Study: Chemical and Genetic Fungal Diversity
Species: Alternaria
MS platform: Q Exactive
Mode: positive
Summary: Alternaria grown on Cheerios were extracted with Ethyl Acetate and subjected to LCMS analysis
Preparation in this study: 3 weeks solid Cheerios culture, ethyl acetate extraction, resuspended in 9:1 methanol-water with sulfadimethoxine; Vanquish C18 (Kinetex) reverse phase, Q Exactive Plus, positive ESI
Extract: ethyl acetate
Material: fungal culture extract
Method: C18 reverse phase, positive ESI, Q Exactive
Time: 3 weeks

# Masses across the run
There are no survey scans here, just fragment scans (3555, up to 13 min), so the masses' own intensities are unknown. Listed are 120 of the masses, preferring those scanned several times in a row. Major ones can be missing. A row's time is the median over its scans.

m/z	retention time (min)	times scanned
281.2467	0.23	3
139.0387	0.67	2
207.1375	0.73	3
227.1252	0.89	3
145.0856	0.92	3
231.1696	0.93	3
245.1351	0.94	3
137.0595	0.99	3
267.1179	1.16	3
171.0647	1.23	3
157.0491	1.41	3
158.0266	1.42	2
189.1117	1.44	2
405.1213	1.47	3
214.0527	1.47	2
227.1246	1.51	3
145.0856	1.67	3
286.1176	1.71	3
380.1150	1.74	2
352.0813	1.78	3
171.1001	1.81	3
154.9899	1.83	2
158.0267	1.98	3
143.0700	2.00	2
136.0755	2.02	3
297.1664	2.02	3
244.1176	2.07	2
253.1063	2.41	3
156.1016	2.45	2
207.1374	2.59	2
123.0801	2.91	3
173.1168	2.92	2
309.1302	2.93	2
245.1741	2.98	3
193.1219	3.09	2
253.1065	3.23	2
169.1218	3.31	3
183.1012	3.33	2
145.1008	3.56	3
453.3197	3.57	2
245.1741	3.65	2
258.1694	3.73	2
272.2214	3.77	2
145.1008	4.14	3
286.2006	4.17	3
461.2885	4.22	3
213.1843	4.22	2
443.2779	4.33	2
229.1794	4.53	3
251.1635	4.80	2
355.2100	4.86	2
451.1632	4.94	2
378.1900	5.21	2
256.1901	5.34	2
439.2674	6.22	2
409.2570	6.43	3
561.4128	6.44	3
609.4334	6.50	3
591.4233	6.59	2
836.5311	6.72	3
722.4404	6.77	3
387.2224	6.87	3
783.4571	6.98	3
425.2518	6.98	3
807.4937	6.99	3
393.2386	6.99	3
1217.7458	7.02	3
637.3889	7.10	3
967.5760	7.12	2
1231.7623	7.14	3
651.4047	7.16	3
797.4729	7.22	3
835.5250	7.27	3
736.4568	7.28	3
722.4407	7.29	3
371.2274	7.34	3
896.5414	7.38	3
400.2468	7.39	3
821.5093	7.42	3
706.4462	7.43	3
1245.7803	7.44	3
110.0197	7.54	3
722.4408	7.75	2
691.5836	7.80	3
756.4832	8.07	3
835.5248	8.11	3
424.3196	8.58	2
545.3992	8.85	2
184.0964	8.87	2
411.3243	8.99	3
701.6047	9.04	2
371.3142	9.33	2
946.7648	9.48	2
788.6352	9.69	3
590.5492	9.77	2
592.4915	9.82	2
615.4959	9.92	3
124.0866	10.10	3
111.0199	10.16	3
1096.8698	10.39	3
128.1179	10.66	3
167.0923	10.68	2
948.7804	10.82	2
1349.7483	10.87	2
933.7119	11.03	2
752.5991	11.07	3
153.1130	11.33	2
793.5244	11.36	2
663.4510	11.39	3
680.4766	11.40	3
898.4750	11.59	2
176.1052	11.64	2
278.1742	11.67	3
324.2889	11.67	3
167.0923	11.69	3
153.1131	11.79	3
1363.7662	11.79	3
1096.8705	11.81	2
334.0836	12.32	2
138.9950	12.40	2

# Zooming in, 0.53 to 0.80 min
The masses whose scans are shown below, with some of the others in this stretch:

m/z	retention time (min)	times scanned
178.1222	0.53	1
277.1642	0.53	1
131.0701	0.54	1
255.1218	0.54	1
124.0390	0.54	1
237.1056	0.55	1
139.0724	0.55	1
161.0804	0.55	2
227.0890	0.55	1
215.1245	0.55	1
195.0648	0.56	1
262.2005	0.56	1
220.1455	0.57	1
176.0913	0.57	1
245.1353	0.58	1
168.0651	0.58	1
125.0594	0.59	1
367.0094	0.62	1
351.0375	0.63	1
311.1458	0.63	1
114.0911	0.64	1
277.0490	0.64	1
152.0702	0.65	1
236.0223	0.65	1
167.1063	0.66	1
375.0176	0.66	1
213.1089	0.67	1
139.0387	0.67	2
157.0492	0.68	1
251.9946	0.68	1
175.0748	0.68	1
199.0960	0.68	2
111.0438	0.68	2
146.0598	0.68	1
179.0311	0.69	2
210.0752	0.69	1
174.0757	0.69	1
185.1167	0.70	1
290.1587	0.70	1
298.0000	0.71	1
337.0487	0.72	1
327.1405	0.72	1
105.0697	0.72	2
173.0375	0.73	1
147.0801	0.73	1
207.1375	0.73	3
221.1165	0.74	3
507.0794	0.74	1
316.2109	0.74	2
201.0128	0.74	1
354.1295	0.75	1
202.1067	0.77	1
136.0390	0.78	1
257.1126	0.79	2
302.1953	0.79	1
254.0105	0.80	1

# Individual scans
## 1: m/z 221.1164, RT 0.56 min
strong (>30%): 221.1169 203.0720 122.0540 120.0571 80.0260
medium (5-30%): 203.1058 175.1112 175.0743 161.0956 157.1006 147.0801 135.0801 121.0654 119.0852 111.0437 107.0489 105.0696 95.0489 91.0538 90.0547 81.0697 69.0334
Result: Composition C13H17O3+; not identified further. Estimated probability 1.00.
Peak assignments:
69.0334 C4H5O+
80.0260 C5H4O+•
81.0697 C6H9+
91.0538 C7H7+
95.0489 C6H7O+
105.0696 C8H9+
107.0489 C7H7O+
111.0437 C6H7O2+
119.0852 C9H11+
120.0571 C8H8O+•
121.0654 C8H9O+
135.0801 C9H11O+ (C4H6O2 lost)
147.0801 C10H11O+ (C3H6O2 lost)
157.1006 C12H13+ (CH2O2 + H2O lost)
161.0956 C11H13O+ (C2H4O2 lost)
175.0743 C11H11O2+ (C2H6O lost)
175.1112 C12H15O+ (CH2O2 lost)
203.1058 C13H15O2+ (H2O lost)
221.1169 precursor

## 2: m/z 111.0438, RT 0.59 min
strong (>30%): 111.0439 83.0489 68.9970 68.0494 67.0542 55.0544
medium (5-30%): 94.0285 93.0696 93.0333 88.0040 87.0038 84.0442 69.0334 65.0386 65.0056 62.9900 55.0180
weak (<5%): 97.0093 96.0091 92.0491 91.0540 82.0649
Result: Composition C6H7O2+; not identified further. Estimated probability 1.00.
Peak assignments:
55.0180 C3H3O+ (C3H4O lost)
55.0544 C4H7+ (C2O2 lost)
65.0386 C5H5+ (CH2O2 lost)
67.0542 C5H7+ (CO2 lost)
68.9970 C3HO2+ (C3H6 lost)
69.0334 C4H5O+ (C2H2O lost)
83.0489 C5H7O+ (CO lost)
93.0333 C6H5O+ (H2O lost)
111.0439 precursor

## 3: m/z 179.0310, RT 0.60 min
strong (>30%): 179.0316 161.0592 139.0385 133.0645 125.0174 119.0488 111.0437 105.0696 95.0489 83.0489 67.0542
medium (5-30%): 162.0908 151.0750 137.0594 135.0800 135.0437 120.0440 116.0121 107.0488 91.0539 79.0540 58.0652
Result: Composition C7H8NaO4+; not identified further. This ion alone may not settle the call.

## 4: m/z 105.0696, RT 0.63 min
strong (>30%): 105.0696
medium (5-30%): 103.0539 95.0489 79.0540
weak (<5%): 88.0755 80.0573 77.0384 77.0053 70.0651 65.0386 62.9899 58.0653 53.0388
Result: Composition C8H9+; not identified further. Estimated probability 1.00.
Peak assignments:
53.0388 C4H5+ (C4H4 lost)
65.0386 C5H5+ (C3H4 lost)
79.0540 C6H7+ (C2H2 lost)
105.0696 precursor

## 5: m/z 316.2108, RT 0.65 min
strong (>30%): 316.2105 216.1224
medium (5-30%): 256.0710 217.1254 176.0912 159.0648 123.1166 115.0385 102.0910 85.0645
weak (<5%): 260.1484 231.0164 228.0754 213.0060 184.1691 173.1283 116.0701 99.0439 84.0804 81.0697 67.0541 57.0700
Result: Tentatively COC(=O)CCC(=O)OCCN1C(C)(C)CC(O)CC1(C)C (C16H29NO5, [M+H]+). Estimated probability 0.63.
Chance of each structure for C16H29NO5 [M+H]+:
0.63 COC(=O)CCC(=O)OCCN1C(C)(C)CC(O)CC1(C)C
0.06 C=C(CC(=O)OC)OOCCN1C(C)(C)CC(O)CC1(C)C
0.03 COC(=O)CCC(=O)OCCN1C(C)(C)CCC(O)C1(C)C
0.28 something else
Peak assignments:
81.0697 C6H9+
84.0804 C5H10N+
85.0645 C5H9O+
102.0910 C5H12NO+
115.0385 C5H7O3+
116.0701 C5H10NO2+
123.1166 C9H15+
159.0648 C7H11O4+
176.0912 C7H14NO4+
216.1224 C10H18NO4+
316.2105 precursor

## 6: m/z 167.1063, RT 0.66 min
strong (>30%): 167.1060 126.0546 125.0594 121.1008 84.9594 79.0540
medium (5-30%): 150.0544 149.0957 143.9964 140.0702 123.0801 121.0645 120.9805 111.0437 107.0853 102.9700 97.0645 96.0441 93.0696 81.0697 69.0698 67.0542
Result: Ion C10H15O2+, likely [M+H]+ of C10H14O2; structure open. Estimated probability 0.74.
Chance of each structure for C10H14O2 [M+H]+:
0.20 Perillic acid, C=C(C)C1CC=C(C(=O)O)CC1
0.06 myrtenic acid, CC1(C)C2CC=C(C(=O)O)C1C2
0.74 something else
Peak assignments:
67.0542 C5H7+
69.0698 C5H9+ (C5H6O2 lost)
79.0540 C6H7+ (C4H8O2 lost)
81.0697 C6H9+ (C4H6O2 lost)
93.0696 C7H9+ (C3H6O2 lost)
97.0645 C6H9O+ (C4H6O lost)
107.0853 C8H11+ (C2H4O2 lost)
111.0437 C6H7O2+ (C4H8 lost)
121.0645 C8H9O+ (C2H6O lost)
123.0801 C8H11O+ (C2H4O lost)
125.0594 C7H9O2+ (C3H6 lost)
149.0957 C10H13O+ (H2O lost)
167.1060 precursor

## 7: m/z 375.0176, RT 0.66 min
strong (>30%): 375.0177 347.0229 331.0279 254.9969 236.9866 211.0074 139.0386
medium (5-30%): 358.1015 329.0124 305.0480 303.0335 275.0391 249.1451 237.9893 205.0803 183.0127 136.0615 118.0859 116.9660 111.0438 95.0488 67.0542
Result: Mass differences fit CO to 347.0229, CO2 to 331.0279, CH2O2 to 329.0124. Low-mass fragments fit 139.0386 C7H7O3+, 136.0615 C5H6N5+, 118.0859 C5H12NO2+, 111.0438 C6H7O2+, 95.0488 C6H7O+, 67.0542 C5H7+. Tentative formulas, best first: C13H16BrN2O6+, score 0.18. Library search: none.

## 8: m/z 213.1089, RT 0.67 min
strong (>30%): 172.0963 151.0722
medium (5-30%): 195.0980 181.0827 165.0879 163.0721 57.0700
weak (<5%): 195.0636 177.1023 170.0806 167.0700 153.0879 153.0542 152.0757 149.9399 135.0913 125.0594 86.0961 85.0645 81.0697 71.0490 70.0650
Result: Tentative composition C9H18NaO4+. This ion alone may not settle the call. Estimated probability 0.56.
Peak assignments:
57.0700 C4H9+
85.0645 C5H9O+
151.0722 C7H12NaO2+ (C2H6O2 lost)
165.0879 C8H14NaO2+ (CH4O2 lost)
181.0827 C8H14NaO3+ (CH4O lost)
195.0980 C9H16NaO3+ (H2O lost)

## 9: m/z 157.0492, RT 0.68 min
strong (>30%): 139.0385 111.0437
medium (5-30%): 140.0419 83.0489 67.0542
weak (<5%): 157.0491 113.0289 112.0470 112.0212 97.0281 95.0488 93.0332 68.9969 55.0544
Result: Composition C7H9O4+; not identified further. Estimated probability 1.00.
Peak assignments:
67.0542 C5H7+ (C2H2O4 lost)
83.0489 C5H7O+ (C2H2O3 lost)
111.0437 C6H7O2+ (CH2O2 lost)
139.0385 C7H7O3+ (H2O lost)
157.0491 precursor

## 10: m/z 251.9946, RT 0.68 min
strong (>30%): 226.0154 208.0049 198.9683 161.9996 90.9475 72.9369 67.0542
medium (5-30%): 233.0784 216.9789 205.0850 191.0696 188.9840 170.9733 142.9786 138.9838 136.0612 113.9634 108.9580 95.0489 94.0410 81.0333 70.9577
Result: Probably not a sample metabolite as such: iron adduct ion, FeC9H10NO4+. Estimated probability 0.82.

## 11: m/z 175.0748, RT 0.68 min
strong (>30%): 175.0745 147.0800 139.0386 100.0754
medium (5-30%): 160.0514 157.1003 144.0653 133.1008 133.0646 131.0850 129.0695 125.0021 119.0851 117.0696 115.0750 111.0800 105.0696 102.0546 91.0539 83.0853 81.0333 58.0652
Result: Mass differences fit CO to 147.0800, C2H2O to 133.0646, CO2 to 131.0850, CH2O2 to 129.0695. Low-mass fragments fit 131.0850 C10H11+, 129.0695 C10H9+, 119.0851 C9H11+, 117.0696 C9H9+, 111.0800 C7H11O+, 105.0696 C8H9+, 100.0754 C5H10NO+, 91.0539 C7H7+, 81.0333 C5H5O+, 58.0652 C3H8N+. Often a marker: 91.0539 (benzyl or tropylium); isomers are possible. No confident formula. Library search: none.

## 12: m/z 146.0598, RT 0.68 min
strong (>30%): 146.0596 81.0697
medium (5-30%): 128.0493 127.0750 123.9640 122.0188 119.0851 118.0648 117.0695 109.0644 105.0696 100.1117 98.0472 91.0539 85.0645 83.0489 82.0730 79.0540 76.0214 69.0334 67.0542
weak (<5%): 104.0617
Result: Composition C9H8NO+; not identified further. Some main peaks are unassigned, so the spectrum may be mixed.

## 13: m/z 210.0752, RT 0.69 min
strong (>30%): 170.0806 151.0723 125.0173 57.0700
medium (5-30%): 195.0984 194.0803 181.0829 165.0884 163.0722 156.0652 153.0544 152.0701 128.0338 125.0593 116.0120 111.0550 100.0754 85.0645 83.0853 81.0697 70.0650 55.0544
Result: Tentative composition C10H12NO4+. This ion alone may not settle the call.

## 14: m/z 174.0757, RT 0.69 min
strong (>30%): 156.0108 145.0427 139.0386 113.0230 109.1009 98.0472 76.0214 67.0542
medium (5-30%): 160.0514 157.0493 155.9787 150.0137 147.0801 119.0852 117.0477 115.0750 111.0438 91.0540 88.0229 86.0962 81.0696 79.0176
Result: Ion C7H12NO4+, likely [M+NH4]+ of C7H8O4; structure open.

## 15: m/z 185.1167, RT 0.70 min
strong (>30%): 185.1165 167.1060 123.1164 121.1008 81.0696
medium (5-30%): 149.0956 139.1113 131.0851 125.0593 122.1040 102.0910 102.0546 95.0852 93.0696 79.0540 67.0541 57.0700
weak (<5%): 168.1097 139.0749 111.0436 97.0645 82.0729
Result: Ion C10H17O3+, likely [M+H]+ of C10H16O3; structure open. Estimated probability 0.94.
Peak assignments:
57.0700 C4H9+
67.0541 C5H7+
79.0540 C6H7+
81.0696 C6H9+
93.0696 C7H9+ (C3H8O3 lost)
95.0852 C7H11+ (C3H6O3 lost)
97.0645 C6H9O+ (C4H8O2 lost)
111.0436 C6H7O2+ (C4H10O lost)
123.1164 C9H15+ (CH2O3 lost)
125.0593 C7H9O2+ (C3H8O lost)
131.0851 C10H11+ (3 H2O lost)
139.0749 C8H11O2+ (C2H6O lost)
139.1113 C9H15O+ (CH2O2 lost)
149.0956 C10H13O+ (2 H2O lost)
167.1060 C10H15O2+ (H2O lost)
185.1165 precursor

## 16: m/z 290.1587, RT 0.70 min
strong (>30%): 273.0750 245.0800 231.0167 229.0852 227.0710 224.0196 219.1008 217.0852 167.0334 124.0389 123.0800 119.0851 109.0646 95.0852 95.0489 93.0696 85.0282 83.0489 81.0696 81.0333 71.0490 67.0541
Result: Tentative composition C13H24NO6+. The call may need more than this one scan. Estimated probability 0.55.
Peak assignments:
67.0541 C5H7+
71.0490 C4H7O+
81.0333 C5H5O+
81.0696 C6H9+
83.0489 C5H7O+
85.0282 C4H5O2+
93.0696 C7H9+
95.0489 C6H7O+
95.0852 C7H11+
109.0646 C7H9O+
119.0851 C9H11+
123.0800 C8H11O+
124.0389 C6H6NO2+
219.1008 C13H15O3+

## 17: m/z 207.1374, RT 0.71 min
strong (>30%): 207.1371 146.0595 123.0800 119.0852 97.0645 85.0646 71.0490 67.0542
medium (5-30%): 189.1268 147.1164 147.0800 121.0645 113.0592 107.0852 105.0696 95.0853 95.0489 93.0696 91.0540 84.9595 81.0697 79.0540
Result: Level 4: C13H19O2+.
Peak assignments:
67.0542 C5H7+
71.0490 C4H7O+
79.0540 C6H7+
81.0697 C6H9+
85.0646 C5H9O+
91.0540 C7H7+
93.0696 C7H9+
95.0489 C6H7O+
95.0853 C7H11+
97.0645 C6H9O+
105.0696 C8H9+
107.0852 C8H11+
113.0592 C6H9O2+ (C7H10 lost)
119.0852 C9H11+ (C4H8O2 lost)
121.0645 C8H9O+ (C5H10O lost)
123.0800 C8H11O+ (C5H8O lost)
147.0800 C10H11O+ (C3H8O lost)
147.1164 C11H15+ (C2H4O2 lost)
189.1268 C13H17O+ (H2O lost)
207.1371 precursor

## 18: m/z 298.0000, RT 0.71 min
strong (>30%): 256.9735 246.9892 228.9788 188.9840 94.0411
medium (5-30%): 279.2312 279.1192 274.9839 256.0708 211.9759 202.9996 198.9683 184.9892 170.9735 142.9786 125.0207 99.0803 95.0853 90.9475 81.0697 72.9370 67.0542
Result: Low-mass fragments fit 95.0853 C7H11+, 81.0697 C6H9+, 67.0542 C5H7+. Tentative formulas, best first: C11H8NO7S+, score 0.28. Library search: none.

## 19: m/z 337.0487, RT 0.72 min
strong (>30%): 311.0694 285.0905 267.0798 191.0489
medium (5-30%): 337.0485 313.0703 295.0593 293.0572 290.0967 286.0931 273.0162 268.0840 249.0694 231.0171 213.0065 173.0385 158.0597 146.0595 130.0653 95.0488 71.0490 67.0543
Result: Low-mass fragments fit 130.0653 C9H8N+, 95.0488 C6H7O+, 71.0490 C4H7O+, 67.0543 C5H7+. No confident formula. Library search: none.

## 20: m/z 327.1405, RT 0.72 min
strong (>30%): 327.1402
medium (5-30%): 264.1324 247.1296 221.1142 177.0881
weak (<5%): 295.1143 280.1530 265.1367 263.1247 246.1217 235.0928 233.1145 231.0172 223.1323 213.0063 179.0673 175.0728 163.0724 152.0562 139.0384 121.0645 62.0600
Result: Tentative composition C14H24NaO7+. Estimated probability 0.60.
Peak assignments:
121.0645 C8H9O+
139.0384 C7H7O3+
163.0724 C8H12NaO2+
175.0728 C9H12NaO2+
177.0881 C9H14NaO2+
179.0673 C8H12NaO3+
221.1142 C11H18NaO3+
223.1323 C13H19O3+
233.1145 C12H18NaO3+ (C2H6O4 lost)
235.0928 C11H16NaO4+ (C3H8O3 lost)
247.1296 C13H20NaO3+ (CH4O4 lost)
263.1247 C13H20NaO4+ (CH2O2 + H2O lost)
295.1143 C13H20NaO6+ (CH4O lost)
327.1402 precursor

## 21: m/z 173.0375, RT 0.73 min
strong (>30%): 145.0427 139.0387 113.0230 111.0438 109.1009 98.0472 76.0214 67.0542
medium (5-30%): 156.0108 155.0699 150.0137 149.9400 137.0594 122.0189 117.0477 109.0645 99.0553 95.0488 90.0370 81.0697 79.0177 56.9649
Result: Ion C6H9N2O2S+, likely [M+H]+ of C6H8N2O2S; structure open. Estimated probability 0.84.
Peak assignments:
67.0542 C5H7+
76.0214 C2H6NS+ (C4H3NO2 lost)
79.0177 C5H3O+ (CH6N2OS lost)
81.0697 C6H9+ (N2O2S lost)
90.0370 C3H8NS+ (C3HNO2 lost)
95.0488 C6H7O+ (H2N2OS lost)
99.0553 C4H7N2O+ (C2H2OS lost)
111.0438 C6H7O2+ (H2N2S lost)
117.0477 C4H9N2S+ (C2O2 lost)
145.0427 C5H9N2OS+ (CO lost)
156.0108 C6H6NO2S+ (NH3 lost)

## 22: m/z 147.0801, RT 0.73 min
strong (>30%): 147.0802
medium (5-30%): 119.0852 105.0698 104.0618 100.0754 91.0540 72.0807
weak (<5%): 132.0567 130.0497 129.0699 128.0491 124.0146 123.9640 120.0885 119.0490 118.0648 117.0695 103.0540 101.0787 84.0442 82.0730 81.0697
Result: Composition C10H11O+; not identified further. A better scan would help confirm this. Estimated probability 0.98.
Peak assignments:
81.0697 C6H9+ (C4H2O lost)
91.0540 C7H7+ (C3H4O lost)
103.0540 C8H7+ (C2H4O lost)
104.0618 C8H8+•
105.0698 C8H9+ (C2H2O lost)
117.0695 C9H9+ (CH2O lost)
119.0490 C8H7O+ (C2H4 lost)
119.0852 C9H11+ (CO lost)
129.0699 C10H9+ (H2O lost)
132.0567 C9H8O+•
147.0802 precursor

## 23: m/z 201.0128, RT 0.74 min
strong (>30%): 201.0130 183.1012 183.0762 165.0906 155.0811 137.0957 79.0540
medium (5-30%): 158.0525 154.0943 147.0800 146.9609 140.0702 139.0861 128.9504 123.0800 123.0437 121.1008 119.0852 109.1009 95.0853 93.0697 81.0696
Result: Appears at about the same time as scan 14, and the two masses fit one molecule, C7H8O4, as [M+NH4]+ there and [M+2Na-H]+ here. From this scan alone: No confident formula. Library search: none.

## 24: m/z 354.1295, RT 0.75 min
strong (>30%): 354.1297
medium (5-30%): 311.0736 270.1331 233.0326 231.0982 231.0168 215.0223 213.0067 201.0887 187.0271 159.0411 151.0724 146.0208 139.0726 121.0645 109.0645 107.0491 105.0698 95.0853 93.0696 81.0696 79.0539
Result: Low-mass fragments fit 121.0645 C8H9O+, 109.0645 C7H9O+, 107.0491 C7H7O+, 105.0698 C8H9+, 95.0853 C7H11+, 93.0696 C7H9+, 81.0696 C6H9+, 79.0539 C6H7+. No confident formula. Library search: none.

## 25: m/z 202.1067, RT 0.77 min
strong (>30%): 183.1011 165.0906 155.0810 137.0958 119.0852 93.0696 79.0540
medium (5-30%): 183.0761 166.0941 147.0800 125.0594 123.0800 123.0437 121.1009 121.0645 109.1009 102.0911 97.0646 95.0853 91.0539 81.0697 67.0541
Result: Tentative composition C9H16NO4+.

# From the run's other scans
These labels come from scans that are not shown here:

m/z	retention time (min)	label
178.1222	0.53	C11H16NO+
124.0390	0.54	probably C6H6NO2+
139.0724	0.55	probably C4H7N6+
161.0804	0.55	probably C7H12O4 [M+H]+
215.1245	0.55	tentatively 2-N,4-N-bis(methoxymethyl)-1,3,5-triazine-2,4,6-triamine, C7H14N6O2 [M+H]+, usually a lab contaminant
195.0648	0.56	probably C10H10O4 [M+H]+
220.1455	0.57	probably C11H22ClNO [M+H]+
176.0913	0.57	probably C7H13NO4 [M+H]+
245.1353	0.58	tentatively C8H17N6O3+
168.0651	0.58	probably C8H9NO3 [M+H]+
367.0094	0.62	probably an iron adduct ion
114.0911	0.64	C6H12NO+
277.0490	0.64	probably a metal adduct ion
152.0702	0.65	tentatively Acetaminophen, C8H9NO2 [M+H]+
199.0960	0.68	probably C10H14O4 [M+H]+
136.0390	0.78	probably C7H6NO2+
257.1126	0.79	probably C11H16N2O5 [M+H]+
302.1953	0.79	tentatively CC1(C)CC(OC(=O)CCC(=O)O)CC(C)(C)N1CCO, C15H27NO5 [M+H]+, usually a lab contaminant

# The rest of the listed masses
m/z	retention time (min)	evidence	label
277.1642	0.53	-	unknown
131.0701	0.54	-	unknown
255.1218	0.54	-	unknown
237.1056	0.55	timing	probably [M+Na]+ of the molecule that gives 215.1245 (C7H14N6O2), usually a lab contaminant
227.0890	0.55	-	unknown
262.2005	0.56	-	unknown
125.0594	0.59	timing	probably [M+H-2H2O]+ of the molecule that gives 161.0804 (C7H12O4)
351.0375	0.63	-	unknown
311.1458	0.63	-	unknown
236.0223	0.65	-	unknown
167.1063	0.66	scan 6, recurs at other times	probably C10H14O2 [M+H]+ (perhaps background, or a peak's tail)
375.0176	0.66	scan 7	unknown
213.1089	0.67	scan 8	tentatively C9H18NaO4+
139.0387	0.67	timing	probably [M+H-H2O]+ of the molecule that gives 174.0757 (C7H8O4)
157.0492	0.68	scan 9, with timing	probably [M+H]+ of the molecule that gives 174.0757 (C7H8O4)
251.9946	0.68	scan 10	probably an iron adduct ion
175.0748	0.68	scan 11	unknown
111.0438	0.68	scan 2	C6H7O2+
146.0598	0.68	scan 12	probably C9H8NO+ (the spectrum may be mixed)
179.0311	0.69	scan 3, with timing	probably [M+Na]+ of the molecule that gives 174.0757 (C7H8O4)
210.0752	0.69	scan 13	tentatively C10H12NO4+
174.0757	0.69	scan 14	probably C7H8O4 [M+NH4]+
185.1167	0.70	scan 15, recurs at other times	probably C10H16O3 [M+H]+ (perhaps background, or a peak's tail)
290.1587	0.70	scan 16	tentatively C13H24NO6+
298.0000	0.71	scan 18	unknown
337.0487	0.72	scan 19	unknown
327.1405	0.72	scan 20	tentatively C14H24NaO7+
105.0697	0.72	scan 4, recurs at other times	C8H9+ (perhaps background, or a peak's tail)
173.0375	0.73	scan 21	probably C6H8N2O2S [M+H]+
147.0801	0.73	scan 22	probably C10H11O+
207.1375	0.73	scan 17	C13H19O2+
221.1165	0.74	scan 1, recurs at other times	C13H17O3+ (perhaps background, or a peak's tail)
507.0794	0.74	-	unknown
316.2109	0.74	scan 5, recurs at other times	tentatively COC(=O)CCC(=O)OCCN1C(C)(C)CC(O)CC1(C)C, C16H29NO5 [M+H]+, usually a lab contaminant (perhaps background, or a peak's tail)
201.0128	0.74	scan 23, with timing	probably [M+2Na-H]+ of the molecule that gives 174.0757 (C7H8O4)
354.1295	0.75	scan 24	unknown
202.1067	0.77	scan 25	tentatively C9H16NO4+
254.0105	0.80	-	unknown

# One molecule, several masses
- At 0.55 min, 2 masses probably come from one molecule, C7H12O4: 161.0804 [M+H]+ and 125.0594 [M+H-2H2O]+.
- At 0.55 min, 2 masses probably come from one molecule, tentatively 2-N,4-N-bis(methoxymethyl)-1,3,5-triazine-2,4,6-triamine (C7H14N6O2), usually a lab contaminant: 215.1245 [M+H]+ and 237.1056 [M+Na]+.
- At 0.69 min, 5 masses probably come from one molecule, C7H8O4: 174.0757 [M+NH4]+, 157.0492 [M+H]+, 179.0311 [M+Na]+, 139.0387 [M+H-H2O]+ and 201.0128 [M+2Na-H]+.